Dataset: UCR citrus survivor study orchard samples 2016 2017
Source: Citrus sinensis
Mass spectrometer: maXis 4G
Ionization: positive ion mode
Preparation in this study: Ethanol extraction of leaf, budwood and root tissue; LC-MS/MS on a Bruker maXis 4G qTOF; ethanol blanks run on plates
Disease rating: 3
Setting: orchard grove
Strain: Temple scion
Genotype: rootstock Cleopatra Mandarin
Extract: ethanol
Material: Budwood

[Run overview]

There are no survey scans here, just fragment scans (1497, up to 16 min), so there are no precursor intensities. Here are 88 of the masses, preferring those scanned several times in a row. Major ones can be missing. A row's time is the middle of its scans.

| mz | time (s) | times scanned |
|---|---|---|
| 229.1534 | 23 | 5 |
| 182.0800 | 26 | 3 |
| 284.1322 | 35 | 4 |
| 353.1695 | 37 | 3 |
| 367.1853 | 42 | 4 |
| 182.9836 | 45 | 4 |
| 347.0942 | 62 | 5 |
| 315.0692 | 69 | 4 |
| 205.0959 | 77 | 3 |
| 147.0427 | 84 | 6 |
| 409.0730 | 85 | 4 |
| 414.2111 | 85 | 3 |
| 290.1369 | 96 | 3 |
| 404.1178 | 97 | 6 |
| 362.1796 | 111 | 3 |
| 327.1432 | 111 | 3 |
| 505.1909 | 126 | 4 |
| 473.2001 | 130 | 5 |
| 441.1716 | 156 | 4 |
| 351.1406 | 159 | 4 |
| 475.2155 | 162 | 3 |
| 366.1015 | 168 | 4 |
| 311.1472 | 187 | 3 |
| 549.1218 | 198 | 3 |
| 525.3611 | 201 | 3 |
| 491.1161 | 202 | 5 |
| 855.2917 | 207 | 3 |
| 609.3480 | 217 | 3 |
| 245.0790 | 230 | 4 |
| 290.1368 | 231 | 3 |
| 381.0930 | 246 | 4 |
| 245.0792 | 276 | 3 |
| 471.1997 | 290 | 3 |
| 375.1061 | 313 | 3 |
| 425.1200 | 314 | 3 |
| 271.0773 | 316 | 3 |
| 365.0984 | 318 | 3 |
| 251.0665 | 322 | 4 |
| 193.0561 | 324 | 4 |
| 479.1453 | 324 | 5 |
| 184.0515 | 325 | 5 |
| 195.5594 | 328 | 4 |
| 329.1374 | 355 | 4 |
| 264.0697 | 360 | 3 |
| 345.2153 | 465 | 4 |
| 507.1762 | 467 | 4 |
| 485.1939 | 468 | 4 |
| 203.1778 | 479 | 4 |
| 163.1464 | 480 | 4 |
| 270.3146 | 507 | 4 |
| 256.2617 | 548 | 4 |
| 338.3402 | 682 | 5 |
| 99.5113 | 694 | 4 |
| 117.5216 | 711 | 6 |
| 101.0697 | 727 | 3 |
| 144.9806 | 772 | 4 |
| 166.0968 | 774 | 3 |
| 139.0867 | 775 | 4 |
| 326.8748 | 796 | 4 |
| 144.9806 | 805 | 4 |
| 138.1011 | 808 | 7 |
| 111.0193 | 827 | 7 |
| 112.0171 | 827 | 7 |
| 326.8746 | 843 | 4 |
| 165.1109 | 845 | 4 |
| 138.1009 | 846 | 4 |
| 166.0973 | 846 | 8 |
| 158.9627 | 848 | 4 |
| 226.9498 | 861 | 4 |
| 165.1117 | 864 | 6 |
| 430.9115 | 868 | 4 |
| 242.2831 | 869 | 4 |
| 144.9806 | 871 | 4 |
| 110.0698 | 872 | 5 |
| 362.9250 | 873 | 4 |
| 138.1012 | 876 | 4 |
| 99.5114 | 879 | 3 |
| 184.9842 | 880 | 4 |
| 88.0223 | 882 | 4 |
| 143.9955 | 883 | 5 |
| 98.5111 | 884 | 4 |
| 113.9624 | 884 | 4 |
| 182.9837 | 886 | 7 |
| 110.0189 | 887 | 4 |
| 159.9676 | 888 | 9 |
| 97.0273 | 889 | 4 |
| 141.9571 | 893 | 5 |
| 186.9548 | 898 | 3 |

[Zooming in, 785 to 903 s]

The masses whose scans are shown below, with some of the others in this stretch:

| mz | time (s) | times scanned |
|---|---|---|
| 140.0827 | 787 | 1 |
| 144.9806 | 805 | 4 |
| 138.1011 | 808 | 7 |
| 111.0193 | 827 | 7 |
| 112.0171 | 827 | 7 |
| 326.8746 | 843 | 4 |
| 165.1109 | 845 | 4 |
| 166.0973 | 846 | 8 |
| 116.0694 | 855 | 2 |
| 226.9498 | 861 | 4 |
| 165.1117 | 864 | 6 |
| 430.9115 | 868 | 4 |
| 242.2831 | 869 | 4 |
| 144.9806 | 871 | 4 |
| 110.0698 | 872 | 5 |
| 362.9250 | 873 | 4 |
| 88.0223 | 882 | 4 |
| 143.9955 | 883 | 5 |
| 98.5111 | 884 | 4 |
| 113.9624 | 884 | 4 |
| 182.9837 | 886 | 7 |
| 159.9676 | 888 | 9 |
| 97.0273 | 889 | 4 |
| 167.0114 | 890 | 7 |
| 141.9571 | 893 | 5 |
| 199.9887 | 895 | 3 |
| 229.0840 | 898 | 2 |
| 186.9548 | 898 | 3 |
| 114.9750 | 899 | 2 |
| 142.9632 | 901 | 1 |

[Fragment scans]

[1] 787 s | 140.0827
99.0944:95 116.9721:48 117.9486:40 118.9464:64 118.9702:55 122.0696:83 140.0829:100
Best ion formula, uncertain: C6H10N3O+.

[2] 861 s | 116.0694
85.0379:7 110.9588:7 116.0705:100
Best ion formula, uncertain: C5H10NO2+. This scan alone may not settle the call.

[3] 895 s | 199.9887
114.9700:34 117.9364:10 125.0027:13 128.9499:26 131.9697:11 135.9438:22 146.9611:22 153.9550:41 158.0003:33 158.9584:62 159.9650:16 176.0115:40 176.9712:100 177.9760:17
Likely inorganic or metal-containing ion.

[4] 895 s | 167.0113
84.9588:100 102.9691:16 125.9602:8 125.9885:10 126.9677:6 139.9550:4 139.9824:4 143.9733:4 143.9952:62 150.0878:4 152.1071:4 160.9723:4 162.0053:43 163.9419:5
Likely inorganic or metal-containing ion.

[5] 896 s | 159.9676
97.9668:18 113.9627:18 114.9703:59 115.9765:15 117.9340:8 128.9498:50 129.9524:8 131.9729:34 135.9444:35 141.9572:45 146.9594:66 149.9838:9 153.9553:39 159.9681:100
Likely inorganic or metal-containing ion.

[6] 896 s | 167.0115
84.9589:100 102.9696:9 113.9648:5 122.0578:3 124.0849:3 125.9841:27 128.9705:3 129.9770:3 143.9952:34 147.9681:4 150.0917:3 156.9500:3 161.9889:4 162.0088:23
Likely inorganic or metal-containing ion.

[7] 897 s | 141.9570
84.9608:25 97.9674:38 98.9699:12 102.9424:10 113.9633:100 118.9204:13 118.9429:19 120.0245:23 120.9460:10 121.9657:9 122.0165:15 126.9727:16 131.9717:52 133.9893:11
Likely inorganic or metal-containing ion. This scan alone may not settle the call.

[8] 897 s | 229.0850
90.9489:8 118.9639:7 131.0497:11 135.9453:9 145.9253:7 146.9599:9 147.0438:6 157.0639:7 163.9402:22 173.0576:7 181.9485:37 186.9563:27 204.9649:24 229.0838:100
Composition C14H13O3+; not identified further. This scan alone may not settle the call.

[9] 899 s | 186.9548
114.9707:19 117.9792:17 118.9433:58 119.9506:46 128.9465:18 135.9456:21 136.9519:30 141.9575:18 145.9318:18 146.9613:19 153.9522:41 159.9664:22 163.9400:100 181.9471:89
Likely inorganic or metal-containing ion.

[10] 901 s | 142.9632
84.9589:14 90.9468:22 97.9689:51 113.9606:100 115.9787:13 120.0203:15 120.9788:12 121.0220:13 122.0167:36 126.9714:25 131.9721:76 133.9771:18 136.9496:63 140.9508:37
Likely inorganic or metal-containing ion.

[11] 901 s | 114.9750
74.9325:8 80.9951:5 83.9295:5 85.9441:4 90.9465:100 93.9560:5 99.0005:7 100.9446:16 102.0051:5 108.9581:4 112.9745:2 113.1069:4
Likely inorganic or metal-containing ion.

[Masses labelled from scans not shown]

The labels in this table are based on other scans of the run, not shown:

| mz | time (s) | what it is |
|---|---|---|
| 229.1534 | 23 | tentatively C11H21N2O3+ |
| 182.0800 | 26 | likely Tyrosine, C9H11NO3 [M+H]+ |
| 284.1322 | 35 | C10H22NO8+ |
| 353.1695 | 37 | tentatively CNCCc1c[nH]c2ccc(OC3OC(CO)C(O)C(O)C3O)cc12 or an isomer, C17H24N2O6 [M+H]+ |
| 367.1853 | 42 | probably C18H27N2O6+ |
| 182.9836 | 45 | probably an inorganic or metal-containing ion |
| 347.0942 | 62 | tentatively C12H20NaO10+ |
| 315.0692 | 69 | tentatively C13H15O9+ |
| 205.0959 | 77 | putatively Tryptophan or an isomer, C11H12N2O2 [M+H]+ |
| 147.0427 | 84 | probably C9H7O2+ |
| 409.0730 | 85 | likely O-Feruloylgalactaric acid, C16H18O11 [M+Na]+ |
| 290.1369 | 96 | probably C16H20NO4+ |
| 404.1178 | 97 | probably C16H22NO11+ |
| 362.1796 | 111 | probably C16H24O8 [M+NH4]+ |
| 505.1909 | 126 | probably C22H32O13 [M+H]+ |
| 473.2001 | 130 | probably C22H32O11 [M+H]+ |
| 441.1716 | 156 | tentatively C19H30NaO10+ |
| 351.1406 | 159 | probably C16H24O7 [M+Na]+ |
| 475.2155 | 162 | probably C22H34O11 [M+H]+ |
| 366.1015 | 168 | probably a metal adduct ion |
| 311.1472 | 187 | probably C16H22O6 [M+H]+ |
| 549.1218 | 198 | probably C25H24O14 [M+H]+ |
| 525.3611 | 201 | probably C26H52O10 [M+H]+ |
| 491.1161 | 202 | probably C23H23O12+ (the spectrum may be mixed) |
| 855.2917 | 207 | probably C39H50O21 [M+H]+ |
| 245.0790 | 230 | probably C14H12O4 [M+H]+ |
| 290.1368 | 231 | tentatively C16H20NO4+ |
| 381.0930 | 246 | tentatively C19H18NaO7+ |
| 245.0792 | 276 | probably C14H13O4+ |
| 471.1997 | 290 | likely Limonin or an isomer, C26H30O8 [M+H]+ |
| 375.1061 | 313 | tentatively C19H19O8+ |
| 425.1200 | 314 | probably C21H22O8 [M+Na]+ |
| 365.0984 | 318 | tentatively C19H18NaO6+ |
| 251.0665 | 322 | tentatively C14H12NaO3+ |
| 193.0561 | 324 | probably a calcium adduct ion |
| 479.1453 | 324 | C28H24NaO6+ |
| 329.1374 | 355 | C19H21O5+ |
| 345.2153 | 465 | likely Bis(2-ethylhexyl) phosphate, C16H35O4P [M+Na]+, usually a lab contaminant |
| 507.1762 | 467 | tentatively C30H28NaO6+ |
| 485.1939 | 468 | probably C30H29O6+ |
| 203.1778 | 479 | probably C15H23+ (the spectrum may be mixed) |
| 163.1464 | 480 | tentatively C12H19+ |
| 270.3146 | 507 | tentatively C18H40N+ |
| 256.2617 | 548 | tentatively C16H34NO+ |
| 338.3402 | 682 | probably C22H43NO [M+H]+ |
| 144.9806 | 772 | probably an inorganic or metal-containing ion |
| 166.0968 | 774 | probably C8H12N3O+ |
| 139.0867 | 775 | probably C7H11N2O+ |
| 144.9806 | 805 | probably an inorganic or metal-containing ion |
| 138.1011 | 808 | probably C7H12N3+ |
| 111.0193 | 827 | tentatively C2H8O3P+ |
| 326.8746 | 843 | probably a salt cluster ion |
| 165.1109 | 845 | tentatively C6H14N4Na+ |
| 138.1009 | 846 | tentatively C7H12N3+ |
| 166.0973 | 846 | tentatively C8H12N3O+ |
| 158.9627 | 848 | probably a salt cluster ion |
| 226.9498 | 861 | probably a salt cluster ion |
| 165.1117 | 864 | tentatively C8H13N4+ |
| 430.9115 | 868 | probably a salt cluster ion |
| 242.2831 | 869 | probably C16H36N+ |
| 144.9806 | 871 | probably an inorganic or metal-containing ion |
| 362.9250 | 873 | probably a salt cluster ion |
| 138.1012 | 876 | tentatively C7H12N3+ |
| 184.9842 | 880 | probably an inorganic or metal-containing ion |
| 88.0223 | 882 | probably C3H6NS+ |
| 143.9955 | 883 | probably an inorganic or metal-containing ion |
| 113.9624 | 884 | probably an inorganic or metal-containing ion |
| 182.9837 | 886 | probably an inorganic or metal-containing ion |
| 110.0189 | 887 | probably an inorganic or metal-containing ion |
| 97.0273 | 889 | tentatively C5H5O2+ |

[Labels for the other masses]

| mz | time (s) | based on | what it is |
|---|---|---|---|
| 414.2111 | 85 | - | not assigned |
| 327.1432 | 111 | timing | probably [M+H-H2O]+ of the molecule that gives 362.1796 (C16H24O8) |
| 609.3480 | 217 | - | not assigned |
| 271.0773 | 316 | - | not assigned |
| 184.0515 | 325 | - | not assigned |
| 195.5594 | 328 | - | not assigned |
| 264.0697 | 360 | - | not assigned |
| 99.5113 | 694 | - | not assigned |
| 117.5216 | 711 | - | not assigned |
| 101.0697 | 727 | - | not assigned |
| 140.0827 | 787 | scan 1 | tentatively C6H10N3O+ |
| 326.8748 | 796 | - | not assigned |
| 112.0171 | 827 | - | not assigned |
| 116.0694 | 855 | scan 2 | tentatively C5H10NO2+ |
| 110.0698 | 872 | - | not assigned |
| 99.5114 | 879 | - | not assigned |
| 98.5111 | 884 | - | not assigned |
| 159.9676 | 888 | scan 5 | probably an inorganic or metal-containing ion |
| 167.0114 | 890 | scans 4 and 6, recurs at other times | probably an inorganic or metal-containing ion (perhaps background, or a peak's tail) |
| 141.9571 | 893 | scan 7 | probably an inorganic or metal-containing ion |
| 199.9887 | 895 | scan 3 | probably an inorganic or metal-containing ion |
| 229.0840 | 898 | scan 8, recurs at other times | probably C14H13O3+ (perhaps background, or a peak's tail) |
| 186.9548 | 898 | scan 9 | probably an inorganic or metal-containing ion |
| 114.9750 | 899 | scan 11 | probably an inorganic or metal-containing ion |
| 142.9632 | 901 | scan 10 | probably an inorganic or metal-containing ion |

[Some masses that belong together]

- At 111 s, 2 masses probably come from one molecule, C16H24O8: 362.1796 [M+NH4]+ and 327.1432 [M+H-H2O]+.